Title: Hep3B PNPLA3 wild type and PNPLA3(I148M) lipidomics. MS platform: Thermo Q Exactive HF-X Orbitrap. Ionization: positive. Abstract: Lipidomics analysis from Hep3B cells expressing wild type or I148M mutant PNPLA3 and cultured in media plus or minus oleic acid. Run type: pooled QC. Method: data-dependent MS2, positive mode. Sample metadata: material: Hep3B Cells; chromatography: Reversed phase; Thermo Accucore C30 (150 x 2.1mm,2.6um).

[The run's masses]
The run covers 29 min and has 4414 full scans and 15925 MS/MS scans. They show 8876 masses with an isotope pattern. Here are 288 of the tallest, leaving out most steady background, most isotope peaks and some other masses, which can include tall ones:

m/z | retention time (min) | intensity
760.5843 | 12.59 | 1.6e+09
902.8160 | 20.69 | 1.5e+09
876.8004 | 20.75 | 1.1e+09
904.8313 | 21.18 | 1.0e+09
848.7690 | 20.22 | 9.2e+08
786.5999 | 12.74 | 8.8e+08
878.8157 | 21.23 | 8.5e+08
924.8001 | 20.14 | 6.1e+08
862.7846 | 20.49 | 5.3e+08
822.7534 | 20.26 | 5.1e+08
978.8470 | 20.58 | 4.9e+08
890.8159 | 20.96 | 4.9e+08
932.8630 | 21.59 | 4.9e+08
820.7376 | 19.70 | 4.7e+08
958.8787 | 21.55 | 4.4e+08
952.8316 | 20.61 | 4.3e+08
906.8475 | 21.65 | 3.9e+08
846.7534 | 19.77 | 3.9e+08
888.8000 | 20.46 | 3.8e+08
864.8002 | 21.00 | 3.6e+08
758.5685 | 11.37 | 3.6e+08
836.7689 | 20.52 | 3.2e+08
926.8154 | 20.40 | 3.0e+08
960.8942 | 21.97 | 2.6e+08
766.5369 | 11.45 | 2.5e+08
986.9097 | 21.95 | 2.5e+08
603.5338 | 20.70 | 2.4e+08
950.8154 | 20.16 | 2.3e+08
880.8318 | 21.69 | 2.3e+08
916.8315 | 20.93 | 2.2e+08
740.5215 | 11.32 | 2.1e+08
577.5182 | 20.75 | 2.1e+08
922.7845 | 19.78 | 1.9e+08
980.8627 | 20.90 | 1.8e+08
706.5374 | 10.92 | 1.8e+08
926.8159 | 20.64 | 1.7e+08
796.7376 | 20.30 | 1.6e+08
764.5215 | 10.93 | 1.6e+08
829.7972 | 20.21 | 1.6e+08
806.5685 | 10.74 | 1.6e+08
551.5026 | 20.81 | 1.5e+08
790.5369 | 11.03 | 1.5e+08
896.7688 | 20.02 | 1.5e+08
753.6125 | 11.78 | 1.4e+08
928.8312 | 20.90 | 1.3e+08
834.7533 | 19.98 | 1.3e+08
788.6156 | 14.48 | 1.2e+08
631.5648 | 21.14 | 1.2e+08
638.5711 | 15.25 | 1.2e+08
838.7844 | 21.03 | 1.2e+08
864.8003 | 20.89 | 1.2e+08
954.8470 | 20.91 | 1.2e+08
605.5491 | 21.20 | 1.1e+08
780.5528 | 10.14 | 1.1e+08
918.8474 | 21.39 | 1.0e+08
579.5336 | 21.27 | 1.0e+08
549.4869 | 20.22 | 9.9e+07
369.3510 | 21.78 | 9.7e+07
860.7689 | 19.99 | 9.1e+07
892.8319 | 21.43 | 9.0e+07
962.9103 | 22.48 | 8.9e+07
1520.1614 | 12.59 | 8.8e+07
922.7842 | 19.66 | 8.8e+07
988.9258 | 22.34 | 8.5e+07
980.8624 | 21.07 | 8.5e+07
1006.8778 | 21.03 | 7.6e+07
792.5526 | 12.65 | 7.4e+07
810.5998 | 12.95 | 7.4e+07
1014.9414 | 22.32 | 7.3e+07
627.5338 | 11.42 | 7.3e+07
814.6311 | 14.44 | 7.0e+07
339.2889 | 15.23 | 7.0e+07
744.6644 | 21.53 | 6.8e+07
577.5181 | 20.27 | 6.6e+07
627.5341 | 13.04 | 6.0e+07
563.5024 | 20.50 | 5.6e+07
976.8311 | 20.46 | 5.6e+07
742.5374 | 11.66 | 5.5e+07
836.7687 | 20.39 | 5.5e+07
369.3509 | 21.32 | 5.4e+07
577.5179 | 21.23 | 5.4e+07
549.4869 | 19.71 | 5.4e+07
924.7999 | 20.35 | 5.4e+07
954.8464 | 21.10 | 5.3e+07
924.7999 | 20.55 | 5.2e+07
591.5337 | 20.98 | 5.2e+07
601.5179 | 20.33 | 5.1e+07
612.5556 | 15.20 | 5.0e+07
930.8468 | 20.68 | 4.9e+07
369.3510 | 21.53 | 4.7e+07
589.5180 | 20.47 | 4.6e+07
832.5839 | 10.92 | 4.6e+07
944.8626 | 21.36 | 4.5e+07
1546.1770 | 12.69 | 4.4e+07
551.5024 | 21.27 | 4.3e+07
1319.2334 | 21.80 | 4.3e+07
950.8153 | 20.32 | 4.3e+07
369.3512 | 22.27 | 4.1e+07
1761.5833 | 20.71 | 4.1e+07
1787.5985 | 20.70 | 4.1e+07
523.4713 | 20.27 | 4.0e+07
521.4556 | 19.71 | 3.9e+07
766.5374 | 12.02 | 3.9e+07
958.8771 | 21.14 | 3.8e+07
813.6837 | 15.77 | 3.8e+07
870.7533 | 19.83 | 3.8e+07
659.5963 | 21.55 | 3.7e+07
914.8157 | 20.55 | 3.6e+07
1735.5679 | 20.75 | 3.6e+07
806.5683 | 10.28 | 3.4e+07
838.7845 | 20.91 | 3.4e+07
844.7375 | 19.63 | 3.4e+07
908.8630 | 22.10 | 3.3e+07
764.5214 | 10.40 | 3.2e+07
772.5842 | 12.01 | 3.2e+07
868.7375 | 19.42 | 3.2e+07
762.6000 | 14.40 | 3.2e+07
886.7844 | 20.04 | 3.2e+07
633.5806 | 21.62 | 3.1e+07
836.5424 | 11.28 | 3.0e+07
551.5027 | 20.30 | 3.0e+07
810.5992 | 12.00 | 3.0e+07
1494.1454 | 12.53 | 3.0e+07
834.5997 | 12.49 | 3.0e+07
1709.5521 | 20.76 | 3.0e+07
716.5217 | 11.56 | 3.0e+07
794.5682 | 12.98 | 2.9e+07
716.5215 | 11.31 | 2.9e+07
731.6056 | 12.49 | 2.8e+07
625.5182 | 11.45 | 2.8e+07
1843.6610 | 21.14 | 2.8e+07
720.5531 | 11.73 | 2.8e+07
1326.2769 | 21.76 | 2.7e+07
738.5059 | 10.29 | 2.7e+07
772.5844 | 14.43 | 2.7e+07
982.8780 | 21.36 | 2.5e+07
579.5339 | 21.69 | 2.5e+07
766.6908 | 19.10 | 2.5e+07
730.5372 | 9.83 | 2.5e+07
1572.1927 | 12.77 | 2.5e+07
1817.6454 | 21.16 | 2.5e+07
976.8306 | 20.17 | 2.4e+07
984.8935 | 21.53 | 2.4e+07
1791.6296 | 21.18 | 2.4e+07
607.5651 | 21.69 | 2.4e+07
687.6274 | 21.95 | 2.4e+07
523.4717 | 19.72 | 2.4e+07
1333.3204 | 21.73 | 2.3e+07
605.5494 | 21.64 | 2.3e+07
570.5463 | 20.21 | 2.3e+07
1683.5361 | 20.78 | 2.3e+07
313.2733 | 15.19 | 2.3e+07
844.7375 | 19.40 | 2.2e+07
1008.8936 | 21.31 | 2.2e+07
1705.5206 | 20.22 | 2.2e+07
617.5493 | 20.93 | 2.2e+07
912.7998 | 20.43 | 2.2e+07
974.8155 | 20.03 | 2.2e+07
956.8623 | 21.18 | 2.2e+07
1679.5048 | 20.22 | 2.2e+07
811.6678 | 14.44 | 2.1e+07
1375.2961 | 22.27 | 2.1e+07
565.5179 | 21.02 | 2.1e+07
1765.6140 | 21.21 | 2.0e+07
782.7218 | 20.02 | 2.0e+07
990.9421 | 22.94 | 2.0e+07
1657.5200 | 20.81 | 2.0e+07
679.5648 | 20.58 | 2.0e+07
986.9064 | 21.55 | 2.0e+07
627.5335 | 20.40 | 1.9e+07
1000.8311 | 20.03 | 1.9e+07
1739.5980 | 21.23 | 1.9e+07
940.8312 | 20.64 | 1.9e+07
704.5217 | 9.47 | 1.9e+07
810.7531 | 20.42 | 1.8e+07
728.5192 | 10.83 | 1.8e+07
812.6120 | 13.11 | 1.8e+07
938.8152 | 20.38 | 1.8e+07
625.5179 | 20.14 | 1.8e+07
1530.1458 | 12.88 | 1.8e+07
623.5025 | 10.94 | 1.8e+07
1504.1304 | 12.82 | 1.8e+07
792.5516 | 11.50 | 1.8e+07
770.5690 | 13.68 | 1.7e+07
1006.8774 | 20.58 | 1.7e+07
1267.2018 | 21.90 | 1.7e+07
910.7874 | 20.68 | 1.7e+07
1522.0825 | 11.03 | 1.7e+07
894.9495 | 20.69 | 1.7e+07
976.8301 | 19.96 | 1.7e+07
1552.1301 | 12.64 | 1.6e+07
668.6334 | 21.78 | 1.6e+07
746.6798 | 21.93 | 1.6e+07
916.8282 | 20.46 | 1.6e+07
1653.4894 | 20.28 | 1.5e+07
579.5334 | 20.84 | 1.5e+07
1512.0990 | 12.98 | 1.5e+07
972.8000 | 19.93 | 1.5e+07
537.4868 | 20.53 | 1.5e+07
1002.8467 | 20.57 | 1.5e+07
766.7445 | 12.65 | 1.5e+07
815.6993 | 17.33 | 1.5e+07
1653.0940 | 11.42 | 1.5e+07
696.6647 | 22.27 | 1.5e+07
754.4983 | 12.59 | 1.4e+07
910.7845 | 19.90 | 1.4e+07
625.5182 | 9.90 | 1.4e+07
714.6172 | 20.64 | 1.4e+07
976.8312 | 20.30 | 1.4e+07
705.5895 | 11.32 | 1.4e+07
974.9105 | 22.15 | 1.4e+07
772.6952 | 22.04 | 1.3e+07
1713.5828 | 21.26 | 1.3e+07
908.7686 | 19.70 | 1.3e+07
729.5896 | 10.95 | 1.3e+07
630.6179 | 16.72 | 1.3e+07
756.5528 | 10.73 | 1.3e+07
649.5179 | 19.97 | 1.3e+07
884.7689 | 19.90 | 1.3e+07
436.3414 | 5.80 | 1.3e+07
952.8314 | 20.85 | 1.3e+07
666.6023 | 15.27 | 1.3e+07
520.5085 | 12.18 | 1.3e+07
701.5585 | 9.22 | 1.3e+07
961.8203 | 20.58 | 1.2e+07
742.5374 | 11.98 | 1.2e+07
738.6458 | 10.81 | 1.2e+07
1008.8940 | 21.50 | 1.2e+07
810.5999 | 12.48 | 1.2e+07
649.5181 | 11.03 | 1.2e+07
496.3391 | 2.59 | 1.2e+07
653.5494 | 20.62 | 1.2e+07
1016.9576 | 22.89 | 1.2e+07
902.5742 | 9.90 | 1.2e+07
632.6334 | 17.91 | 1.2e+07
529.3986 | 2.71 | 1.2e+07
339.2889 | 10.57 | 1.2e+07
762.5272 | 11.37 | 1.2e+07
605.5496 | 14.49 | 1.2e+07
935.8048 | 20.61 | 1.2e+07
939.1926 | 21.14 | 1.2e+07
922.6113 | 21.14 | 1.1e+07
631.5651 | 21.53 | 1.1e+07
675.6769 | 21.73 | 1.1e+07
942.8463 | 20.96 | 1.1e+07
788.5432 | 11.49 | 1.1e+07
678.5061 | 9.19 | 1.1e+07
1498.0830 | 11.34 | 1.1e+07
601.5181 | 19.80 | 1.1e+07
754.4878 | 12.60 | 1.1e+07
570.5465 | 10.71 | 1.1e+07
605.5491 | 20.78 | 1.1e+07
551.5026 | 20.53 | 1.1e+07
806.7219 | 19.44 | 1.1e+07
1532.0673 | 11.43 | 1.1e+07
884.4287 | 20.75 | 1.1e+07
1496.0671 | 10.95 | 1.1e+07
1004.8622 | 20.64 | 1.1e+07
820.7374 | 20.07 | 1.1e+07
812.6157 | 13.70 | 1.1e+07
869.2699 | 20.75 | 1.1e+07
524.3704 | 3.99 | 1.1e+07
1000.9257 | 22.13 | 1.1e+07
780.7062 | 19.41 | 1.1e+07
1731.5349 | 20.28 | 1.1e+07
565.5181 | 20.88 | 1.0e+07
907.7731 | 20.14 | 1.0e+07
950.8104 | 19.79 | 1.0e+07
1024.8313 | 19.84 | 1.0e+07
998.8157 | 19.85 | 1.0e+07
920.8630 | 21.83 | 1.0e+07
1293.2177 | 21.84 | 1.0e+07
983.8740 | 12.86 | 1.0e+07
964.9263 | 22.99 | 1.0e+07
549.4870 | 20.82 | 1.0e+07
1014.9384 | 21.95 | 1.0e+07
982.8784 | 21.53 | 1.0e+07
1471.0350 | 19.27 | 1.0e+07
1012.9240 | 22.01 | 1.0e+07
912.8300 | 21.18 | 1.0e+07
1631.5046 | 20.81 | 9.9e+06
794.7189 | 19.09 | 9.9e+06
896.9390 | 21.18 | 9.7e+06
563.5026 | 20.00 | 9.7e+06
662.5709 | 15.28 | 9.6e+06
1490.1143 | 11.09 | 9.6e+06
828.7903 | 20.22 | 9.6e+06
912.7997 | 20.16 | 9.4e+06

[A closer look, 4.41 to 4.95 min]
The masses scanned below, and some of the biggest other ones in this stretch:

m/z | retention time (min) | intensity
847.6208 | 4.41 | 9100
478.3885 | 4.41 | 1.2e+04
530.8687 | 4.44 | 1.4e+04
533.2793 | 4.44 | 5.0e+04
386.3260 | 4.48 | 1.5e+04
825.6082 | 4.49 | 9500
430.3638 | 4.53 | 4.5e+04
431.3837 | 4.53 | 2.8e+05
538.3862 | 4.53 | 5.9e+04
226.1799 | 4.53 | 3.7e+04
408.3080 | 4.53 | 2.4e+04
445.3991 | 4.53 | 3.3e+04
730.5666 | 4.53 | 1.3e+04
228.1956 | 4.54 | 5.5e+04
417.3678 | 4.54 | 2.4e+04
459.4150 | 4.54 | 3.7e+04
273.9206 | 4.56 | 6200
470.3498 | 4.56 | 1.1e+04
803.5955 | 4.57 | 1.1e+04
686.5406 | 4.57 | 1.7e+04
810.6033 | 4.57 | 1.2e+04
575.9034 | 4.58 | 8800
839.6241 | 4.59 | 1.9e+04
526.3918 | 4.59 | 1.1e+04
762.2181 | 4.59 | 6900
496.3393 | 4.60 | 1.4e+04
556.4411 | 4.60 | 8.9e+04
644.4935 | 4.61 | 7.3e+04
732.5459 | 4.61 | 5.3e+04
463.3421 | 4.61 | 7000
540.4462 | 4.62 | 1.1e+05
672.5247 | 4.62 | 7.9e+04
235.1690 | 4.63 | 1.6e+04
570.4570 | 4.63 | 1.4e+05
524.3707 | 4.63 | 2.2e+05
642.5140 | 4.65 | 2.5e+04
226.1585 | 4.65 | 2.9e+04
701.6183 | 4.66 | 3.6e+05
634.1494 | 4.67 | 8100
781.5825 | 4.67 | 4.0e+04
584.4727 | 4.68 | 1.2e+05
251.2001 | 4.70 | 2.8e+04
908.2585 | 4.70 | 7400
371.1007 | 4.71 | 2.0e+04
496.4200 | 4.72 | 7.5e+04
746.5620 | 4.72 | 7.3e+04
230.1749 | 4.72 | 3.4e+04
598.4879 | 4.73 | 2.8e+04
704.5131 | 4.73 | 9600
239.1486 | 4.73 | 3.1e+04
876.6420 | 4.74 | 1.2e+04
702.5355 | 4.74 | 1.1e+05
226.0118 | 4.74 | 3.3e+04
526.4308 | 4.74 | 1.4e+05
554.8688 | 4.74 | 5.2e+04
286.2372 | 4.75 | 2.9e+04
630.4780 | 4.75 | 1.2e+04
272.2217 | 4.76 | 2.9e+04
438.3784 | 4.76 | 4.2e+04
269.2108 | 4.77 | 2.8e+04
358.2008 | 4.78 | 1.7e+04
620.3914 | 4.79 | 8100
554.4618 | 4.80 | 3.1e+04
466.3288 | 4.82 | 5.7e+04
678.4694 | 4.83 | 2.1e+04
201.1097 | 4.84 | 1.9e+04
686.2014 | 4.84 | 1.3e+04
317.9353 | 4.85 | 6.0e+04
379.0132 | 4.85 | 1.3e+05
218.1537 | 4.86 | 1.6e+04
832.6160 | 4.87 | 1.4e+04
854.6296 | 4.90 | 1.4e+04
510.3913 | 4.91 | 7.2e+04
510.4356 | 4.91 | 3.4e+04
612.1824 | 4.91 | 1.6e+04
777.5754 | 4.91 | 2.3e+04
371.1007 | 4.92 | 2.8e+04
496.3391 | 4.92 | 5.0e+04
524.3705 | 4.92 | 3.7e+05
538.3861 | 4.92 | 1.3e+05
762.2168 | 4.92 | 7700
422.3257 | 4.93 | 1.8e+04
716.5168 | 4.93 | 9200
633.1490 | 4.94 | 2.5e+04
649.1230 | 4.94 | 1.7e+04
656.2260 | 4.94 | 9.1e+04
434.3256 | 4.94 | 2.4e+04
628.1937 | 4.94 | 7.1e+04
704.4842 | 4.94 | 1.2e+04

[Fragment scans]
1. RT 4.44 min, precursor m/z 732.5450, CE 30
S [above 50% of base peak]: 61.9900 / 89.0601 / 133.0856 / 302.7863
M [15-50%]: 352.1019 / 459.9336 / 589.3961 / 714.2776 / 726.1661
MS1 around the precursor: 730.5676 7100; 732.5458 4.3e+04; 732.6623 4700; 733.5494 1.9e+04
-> Best ion formula, uncertain: C36H78NO13+. Much of the strong signal is not assigned to this ion.

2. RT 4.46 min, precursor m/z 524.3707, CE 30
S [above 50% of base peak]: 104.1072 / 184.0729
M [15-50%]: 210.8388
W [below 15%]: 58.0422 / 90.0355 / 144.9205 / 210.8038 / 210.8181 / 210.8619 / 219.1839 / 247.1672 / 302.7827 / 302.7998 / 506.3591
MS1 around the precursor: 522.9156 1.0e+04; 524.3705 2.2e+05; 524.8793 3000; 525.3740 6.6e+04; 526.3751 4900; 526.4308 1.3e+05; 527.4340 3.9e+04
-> Fragments are those of a lysophosphatidylcholine. Mass fits LPC 18:0, C26H54NO7P, as [M+H]+. Branching and the place of the chain on the backbone are not determined.
Peak assignments: 104.1072 C5H14NO+; 184.0729 C5H15NO4P+

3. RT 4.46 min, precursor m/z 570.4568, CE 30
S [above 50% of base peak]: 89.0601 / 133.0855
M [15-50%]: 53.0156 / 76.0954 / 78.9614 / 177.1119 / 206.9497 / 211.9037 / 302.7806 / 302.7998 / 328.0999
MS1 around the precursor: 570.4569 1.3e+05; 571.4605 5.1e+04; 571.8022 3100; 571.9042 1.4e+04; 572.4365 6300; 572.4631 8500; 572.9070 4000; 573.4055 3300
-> Best ion formula, uncertain: C29H64NO9+. Confidence 0.52.
Peak assignments: 89.0601 C4H9O2+; 133.0855 C6H13O3+; 177.1119 C8H17O4+

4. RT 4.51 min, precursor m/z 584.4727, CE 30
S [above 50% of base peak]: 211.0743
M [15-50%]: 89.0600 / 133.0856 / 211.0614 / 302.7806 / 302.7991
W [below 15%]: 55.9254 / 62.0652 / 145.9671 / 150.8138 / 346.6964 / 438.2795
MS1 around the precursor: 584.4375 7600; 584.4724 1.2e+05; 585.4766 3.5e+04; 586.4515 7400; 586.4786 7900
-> Best ion formula, uncertain: C30H66NO9+.

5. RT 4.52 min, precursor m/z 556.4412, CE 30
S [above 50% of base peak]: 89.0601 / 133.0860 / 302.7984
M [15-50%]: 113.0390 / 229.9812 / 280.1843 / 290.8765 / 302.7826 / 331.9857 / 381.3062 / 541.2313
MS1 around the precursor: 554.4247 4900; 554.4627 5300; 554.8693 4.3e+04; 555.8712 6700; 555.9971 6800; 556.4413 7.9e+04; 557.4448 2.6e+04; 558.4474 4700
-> Tentatively Octaethylene glycol monododecyl ether, CCCCCCCCCCCCOCCOCCOCCOCCOCCOCCOCCOCCO or a related isomer (C28H58O9, [M+NH4]+).

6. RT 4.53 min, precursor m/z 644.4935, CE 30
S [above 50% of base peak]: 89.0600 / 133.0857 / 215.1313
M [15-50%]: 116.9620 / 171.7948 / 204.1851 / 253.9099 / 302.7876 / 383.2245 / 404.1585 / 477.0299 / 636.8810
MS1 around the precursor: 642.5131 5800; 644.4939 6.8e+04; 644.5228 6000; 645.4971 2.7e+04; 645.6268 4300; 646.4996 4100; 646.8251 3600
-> Best ion formula, uncertain: C32H70NO11+. Confidence 0.74.
Peak assignments: 89.0600 C4H9O2+; 133.0857 C6H13O3+; 215.1313 C14H17NO+•

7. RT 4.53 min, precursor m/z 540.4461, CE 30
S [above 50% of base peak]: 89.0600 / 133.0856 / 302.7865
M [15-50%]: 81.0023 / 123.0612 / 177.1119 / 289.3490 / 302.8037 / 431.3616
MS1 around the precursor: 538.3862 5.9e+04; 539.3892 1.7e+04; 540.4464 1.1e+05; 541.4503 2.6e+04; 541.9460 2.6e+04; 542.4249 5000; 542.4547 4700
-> Best ion formula, uncertain: C28H62NO8+. Confidence 0.58.
Candidates for C28H58O8 [M+NH4]+, with the chance of each: CCCCCCCCCCCCCCOCCOCCOCCOCCOCCOCCOCCO, p=22%; none of these, p=78%

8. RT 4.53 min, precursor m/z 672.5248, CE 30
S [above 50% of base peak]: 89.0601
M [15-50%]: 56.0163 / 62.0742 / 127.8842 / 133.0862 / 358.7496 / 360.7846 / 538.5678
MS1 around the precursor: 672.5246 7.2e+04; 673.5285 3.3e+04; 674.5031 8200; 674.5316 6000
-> Best ion formula, uncertain: C34H74NO11+. Much of the strong signal is not assigned to this ion.

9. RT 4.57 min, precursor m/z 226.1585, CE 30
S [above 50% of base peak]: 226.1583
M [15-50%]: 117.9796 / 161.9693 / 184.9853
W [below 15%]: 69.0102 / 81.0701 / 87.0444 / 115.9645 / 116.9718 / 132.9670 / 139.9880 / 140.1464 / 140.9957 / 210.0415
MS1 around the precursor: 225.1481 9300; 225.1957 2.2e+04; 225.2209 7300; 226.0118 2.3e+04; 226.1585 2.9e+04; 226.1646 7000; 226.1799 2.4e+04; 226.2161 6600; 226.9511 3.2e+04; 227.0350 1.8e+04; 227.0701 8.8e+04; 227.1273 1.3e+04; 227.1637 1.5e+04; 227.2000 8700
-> Unassigned. The spectrum may be mixed.

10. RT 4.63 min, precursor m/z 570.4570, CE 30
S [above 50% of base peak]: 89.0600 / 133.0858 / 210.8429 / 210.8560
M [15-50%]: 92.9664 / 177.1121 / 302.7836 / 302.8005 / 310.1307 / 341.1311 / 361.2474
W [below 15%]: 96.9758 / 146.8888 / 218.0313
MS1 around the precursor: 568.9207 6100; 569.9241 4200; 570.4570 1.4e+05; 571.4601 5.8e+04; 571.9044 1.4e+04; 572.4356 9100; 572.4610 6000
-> Best ion formula, uncertain: C29H64NO9+. This spectrum alone may not be enough to confirm it. Much of the strong signal is not assigned to this ion.

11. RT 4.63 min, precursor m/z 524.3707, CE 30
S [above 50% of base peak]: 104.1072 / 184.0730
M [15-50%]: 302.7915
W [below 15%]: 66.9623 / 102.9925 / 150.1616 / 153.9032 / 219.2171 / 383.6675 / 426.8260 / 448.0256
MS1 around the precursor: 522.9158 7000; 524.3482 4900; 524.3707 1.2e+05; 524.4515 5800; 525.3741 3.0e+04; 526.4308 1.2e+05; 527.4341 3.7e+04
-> Level 3: LPC 18:0 | C26H54NO7P | [M+H]+. Branching and the place of the chain on the backbone are not determined.
Peak assignments: 104.1072 C5H14NO+; 184.0730 C5H15NO4P+

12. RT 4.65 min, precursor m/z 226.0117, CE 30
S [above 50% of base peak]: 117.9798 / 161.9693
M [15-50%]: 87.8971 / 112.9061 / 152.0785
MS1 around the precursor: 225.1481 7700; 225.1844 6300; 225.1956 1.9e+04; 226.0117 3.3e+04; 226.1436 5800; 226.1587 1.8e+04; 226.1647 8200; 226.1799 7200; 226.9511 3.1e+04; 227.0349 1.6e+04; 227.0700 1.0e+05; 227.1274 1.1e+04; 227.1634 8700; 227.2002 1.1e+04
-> Likely inorganic or metal-containing ion. Confidence 0.65. The spectrum may be mixed.

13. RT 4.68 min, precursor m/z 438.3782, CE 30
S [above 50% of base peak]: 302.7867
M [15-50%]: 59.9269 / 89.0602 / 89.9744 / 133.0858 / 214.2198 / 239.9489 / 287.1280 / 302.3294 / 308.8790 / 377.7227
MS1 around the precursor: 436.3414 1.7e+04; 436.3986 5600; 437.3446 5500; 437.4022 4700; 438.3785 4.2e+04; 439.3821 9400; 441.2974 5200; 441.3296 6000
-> No annotation.

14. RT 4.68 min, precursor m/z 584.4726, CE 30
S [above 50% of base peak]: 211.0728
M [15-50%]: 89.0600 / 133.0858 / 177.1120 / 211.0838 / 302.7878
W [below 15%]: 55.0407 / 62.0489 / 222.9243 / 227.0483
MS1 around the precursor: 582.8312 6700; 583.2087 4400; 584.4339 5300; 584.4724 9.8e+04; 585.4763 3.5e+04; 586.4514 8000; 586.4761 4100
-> Best ion formula, uncertain: C30H66NO9+. Much of the strong signal is not assigned to this ion.

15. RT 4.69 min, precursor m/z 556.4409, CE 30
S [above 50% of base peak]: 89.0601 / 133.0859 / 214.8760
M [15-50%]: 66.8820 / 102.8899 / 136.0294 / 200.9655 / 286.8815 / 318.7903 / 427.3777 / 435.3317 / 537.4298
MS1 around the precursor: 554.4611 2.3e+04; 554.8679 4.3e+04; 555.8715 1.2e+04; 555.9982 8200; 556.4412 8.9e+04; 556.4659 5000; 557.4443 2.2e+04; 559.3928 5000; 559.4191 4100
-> Tentatively Octaethylene glycol monododecyl ether, CCCCCCCCCCCCOCCOCCOCCOCCOCCOCCOCCOCCO or a related isomer (C28H58O9, [M+NH4]+). Much of the strong signal is not assigned to this ion.

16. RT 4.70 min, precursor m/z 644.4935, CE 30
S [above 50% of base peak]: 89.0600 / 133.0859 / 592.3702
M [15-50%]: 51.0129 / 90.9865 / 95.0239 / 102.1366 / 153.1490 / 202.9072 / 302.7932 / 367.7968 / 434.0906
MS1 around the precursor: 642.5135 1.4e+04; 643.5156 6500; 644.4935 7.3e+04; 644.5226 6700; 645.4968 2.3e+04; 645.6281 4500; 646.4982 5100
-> Likely formula C32H66O11 ([M+NH4]+, ion C32H70NO11+). Much of the strong signal is not assigned to this ion.

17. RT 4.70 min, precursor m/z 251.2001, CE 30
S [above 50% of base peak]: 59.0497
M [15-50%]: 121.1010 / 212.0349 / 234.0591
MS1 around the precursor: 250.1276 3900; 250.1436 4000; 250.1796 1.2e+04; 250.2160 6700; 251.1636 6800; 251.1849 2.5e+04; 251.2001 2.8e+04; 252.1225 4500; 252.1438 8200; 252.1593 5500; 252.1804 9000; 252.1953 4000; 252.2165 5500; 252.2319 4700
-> The ion is C16H27O2+. Confidence 0.92.
Peak assignments: 59.0497 C3H7O+; 121.1010 C9H13+

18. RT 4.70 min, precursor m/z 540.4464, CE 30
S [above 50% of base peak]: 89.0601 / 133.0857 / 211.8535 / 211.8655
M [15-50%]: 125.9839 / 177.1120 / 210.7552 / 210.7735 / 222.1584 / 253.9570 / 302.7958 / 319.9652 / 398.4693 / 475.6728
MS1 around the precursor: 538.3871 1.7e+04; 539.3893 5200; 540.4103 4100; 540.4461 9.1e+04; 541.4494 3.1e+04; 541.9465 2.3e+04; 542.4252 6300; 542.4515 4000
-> Best ion formula, uncertain: C28H62NO8+. This spectrum alone may not be enough to confirm it. Much of the strong signal is not assigned to this ion.

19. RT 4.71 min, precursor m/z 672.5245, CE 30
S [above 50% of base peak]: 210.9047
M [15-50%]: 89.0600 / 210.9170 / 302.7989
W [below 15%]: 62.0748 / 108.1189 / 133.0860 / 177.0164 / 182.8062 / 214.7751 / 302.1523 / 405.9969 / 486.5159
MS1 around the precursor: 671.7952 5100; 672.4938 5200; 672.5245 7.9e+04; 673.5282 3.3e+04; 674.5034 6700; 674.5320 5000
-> Unknown.

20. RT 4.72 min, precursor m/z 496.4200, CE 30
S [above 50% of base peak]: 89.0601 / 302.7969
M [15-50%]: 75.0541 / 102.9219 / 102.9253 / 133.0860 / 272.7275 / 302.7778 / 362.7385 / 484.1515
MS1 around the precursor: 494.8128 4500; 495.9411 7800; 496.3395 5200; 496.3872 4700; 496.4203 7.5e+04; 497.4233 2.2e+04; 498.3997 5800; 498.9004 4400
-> Unknown.

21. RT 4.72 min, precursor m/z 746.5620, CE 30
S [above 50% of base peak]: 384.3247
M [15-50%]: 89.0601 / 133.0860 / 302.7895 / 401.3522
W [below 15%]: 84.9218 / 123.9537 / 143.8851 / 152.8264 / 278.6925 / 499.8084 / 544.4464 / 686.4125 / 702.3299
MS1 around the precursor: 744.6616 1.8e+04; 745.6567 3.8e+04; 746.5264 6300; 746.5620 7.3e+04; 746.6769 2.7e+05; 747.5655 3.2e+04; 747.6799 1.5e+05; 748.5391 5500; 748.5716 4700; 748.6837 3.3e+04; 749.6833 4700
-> Not annotated. The spectrum may be mixed.

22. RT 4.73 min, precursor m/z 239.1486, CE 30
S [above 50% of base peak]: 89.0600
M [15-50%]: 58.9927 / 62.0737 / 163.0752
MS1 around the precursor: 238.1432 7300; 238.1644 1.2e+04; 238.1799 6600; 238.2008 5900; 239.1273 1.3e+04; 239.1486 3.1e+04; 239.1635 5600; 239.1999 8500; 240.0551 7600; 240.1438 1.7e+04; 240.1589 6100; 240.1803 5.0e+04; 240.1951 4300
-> Best ion formula, uncertain: C10H23O6+.

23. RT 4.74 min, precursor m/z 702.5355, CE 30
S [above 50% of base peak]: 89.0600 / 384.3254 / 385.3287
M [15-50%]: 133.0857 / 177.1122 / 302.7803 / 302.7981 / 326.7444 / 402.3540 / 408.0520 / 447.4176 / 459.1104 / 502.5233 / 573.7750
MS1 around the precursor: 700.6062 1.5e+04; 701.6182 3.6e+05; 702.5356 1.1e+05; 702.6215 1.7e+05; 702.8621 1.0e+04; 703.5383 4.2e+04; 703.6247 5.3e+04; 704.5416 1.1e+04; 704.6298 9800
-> Best ion formula, uncertain: C35H76NO12+. This spectrum alone may not be enough to confirm it. The spectrum may be mixed.

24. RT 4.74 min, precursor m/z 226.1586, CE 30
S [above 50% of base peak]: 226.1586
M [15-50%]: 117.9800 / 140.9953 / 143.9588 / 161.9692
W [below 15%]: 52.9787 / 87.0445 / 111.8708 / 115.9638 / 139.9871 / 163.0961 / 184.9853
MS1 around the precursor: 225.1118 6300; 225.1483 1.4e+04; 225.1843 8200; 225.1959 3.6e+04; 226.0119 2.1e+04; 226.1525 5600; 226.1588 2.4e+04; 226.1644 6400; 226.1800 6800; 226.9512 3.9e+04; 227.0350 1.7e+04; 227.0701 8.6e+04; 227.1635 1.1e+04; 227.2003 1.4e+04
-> Likely inorganic or metal-containing ion. Confidence 0.80. The spectrum may be mixed.

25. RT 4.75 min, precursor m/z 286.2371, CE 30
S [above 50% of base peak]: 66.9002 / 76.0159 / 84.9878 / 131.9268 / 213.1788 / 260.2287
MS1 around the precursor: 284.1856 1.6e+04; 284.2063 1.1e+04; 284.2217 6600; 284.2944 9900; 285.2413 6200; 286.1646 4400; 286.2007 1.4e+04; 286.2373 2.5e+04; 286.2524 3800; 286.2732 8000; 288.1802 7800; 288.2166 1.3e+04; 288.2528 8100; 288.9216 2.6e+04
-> Best ion formula, uncertain: C16H32NO3+. A better scan would help confirm this. Much of the strong signal is not assigned to this ion. The spectrum may be mixed.

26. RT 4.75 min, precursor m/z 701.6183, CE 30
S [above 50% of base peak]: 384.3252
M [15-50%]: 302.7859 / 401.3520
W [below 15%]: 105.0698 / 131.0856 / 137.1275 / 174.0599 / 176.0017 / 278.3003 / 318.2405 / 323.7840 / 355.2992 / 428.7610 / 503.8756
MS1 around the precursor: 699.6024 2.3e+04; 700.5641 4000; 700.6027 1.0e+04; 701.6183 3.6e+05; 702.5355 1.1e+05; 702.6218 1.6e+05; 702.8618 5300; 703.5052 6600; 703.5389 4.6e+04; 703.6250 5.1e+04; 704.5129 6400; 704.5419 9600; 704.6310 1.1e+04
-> Formula candidates: C44H81N2O4+, score 0.34.

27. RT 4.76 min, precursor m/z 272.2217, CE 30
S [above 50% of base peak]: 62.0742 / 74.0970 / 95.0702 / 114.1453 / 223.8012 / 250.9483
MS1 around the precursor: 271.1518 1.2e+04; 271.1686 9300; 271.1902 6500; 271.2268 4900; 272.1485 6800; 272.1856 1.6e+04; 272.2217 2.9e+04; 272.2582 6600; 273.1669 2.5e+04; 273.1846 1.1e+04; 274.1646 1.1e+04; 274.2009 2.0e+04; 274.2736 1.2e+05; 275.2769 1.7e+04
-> Best ion formula, uncertain: C15H30NO3+. Much of the strong signal is not assigned to this ion. The spectrum may be mixed.

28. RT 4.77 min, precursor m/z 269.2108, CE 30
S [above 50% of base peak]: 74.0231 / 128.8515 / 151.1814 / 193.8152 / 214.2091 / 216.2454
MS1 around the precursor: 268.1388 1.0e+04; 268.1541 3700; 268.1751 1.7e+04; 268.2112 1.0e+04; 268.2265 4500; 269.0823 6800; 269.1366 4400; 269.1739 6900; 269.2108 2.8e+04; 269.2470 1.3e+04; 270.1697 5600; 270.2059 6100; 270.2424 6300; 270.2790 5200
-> Best ion formula, uncertain: C16H29O3+. Another ion of the same compound would help confirm this. Much of the strong signal is not assigned to this ion. The spectrum may be mixed.

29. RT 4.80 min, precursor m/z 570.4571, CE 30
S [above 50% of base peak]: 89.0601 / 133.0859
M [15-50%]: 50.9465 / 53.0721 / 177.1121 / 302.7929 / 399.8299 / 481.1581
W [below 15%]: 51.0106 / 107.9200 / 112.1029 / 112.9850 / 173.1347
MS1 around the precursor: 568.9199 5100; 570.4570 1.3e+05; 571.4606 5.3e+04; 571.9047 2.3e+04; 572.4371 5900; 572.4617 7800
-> Best ion formula, uncertain: C29H64NO9+. This spectrum alone may not be enough to confirm it. Confidence 0.75.
Peak assignments: 89.0601 C4H9O2+; 133.0859 C6H13O3+; 177.1121 C8H17O4+

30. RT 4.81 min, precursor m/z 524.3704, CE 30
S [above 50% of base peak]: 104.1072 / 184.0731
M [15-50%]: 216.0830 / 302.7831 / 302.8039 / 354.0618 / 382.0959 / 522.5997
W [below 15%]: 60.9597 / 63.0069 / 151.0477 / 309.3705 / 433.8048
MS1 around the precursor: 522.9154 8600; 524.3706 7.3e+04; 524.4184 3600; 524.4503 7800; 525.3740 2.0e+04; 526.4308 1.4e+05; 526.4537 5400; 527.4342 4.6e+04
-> Fragments are those of a lysophosphatidylcholine. Mass fits LPC 18:0, C26H54NO7P, as [M+H]+.
Peak assignments: 63.0069 CH3O3+; 104.1072 C5H14NO+; 184.0731 C5H15NO4P+

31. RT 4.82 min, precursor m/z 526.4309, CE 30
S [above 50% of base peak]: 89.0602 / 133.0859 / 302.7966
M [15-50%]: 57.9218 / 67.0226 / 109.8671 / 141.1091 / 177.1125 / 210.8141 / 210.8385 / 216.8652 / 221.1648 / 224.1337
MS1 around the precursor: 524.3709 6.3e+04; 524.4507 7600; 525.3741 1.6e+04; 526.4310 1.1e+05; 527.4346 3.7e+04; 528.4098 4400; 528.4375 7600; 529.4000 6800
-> Best ion formula, uncertain: C27H60NO8+. This spectrum alone may not be enough to confirm it. Much of the strong signal is not assigned to this ion.

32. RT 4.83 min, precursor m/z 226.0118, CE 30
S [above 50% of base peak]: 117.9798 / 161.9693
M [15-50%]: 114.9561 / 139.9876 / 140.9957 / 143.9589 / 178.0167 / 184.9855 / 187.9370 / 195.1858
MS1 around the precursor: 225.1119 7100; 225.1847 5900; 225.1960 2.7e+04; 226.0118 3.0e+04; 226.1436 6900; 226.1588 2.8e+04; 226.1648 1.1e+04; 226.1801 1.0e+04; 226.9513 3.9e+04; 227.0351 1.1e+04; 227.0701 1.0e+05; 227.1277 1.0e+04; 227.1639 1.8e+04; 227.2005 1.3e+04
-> Likely inorganic or metal-containing ion. Confidence 0.80. The spectrum may be mixed.

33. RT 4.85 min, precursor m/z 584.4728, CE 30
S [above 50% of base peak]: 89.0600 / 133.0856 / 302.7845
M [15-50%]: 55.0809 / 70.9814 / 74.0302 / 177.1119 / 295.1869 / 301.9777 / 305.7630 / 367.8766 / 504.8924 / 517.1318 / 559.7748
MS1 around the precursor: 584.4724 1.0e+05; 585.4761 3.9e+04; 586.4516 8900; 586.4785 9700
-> Likely formula C30H62O9 ([M+NH4]+, ion C30H66NO9+). Much of the strong signal is not assigned to this ion.

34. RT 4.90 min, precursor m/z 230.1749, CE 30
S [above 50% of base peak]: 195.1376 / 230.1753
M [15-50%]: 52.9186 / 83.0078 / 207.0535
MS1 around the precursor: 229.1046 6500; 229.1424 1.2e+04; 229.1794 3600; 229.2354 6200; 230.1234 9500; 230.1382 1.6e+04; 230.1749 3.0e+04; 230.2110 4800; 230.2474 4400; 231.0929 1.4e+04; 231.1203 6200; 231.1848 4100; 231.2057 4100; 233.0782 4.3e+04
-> Best ion formula, uncertain: C12H24NO3+. The spectrum may be mixed.

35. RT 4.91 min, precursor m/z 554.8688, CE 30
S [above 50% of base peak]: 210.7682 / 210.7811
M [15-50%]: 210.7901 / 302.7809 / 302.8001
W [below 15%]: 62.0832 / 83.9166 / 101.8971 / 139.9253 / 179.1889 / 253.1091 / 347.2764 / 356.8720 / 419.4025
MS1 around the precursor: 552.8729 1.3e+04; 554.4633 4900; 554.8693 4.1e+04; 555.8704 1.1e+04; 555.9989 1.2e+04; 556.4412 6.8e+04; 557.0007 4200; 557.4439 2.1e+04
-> Likely inorganic or metal-containing ion. Confidence 0.65.

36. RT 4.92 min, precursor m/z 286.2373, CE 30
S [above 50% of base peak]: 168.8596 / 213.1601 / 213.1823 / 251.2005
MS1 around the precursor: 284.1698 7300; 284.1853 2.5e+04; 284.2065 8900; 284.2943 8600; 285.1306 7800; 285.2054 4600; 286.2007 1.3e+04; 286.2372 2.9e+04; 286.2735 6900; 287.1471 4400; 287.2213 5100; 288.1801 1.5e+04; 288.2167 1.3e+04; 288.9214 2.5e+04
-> Best ion formula, uncertain: C16H32NO3+. Much of the strong signal is not assigned to this ion.

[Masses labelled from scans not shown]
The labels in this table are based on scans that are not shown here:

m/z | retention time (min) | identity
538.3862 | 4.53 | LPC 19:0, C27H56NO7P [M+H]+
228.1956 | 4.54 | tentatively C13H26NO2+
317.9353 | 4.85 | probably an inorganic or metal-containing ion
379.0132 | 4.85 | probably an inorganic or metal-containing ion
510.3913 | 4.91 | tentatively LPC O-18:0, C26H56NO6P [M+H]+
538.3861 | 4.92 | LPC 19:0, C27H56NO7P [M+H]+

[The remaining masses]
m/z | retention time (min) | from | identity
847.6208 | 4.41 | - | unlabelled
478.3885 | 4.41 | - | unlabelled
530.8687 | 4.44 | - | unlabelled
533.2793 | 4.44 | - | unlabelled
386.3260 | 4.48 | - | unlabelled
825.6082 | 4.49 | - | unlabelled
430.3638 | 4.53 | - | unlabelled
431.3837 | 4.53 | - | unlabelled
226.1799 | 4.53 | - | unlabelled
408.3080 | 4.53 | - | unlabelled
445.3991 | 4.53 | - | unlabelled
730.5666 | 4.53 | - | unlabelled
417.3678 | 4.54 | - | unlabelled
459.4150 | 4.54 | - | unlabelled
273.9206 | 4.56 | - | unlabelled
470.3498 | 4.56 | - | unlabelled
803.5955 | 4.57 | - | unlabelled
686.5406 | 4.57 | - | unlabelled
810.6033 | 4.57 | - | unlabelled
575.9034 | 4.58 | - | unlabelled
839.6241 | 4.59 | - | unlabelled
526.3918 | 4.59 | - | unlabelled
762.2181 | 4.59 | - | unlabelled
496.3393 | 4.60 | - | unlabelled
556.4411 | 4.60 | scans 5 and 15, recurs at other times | tentatively Octaethylene glycol monododecyl ether or an isomer, C28H58O9 [M+NH4]+, usually a lab contaminant (perhaps background, or a peak's tail)
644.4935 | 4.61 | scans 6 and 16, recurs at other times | probably C32H66O11 [M+NH4]+ (the spectrum may be mixed) (perhaps background, or a peak's tail)
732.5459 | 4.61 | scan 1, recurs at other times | tentatively C36H78NO13+ (the spectrum may be mixed) (perhaps background, or a peak's tail)
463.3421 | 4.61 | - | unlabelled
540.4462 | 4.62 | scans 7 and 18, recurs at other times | tentatively C28H62NO8+ (perhaps background, or a peak's tail)
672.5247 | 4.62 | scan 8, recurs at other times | tentatively C34H74NO11+ (the spectrum may be mixed) (perhaps background, or a peak's tail)
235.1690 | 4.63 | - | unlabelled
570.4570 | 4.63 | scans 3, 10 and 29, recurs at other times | tentatively C29H64NO9+ (perhaps background, or a peak's tail)
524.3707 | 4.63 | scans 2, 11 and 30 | LPC 18:0, C26H54NO7P [M+H]+
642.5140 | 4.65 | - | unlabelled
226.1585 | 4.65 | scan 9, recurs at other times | unlabelled (perhaps background, or a peak's tail)
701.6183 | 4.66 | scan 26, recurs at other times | unlabelled (perhaps background, or a peak's tail)
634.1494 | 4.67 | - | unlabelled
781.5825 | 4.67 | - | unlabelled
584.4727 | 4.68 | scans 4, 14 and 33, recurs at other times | probably C30H62O9 [M+NH4]+ (the spectrum may be mixed) (perhaps background, or a peak's tail)
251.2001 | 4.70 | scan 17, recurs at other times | C16H27O2+ (perhaps background, or a peak's tail)
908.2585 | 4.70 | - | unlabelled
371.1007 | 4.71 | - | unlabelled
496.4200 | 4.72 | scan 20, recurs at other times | unlabelled (perhaps background, or a peak's tail)
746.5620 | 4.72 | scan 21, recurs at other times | unlabelled (perhaps background, or a peak's tail)
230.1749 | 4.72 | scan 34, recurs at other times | tentatively C12H24NO3+ (the spectrum may be mixed) (perhaps background, or a peak's tail)
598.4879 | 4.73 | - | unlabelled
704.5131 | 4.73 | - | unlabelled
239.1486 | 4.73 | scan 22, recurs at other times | tentatively C10H23O6+ (perhaps background, or a peak's tail)
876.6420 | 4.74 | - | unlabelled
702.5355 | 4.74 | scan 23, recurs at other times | tentatively C35H76NO12+ (the spectrum may be mixed) (perhaps background, or a peak's tail)
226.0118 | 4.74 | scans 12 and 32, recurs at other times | probably an inorganic or metal-containing ion (perhaps background, or a peak's tail)
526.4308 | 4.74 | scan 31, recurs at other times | tentatively C27H60NO8+ (the spectrum may be mixed) (perhaps background, or a peak's tail)
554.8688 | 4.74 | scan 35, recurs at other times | probably an inorganic or metal-containing ion (perhaps background, or a peak's tail)
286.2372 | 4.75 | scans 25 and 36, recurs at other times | tentatively C16H32NO3+ (the spectrum may be mixed) (perhaps background, or a peak's tail)
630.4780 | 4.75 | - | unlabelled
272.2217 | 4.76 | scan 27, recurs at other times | tentatively C15H30NO3+ (the spectrum may be mixed) (perhaps background, or a peak's tail)
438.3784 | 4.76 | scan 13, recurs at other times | unlabelled (perhaps background, or a peak's tail)
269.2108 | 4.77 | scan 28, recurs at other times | tentatively C16H29O3+ (the spectrum may be mixed) (perhaps background, or a peak's tail)
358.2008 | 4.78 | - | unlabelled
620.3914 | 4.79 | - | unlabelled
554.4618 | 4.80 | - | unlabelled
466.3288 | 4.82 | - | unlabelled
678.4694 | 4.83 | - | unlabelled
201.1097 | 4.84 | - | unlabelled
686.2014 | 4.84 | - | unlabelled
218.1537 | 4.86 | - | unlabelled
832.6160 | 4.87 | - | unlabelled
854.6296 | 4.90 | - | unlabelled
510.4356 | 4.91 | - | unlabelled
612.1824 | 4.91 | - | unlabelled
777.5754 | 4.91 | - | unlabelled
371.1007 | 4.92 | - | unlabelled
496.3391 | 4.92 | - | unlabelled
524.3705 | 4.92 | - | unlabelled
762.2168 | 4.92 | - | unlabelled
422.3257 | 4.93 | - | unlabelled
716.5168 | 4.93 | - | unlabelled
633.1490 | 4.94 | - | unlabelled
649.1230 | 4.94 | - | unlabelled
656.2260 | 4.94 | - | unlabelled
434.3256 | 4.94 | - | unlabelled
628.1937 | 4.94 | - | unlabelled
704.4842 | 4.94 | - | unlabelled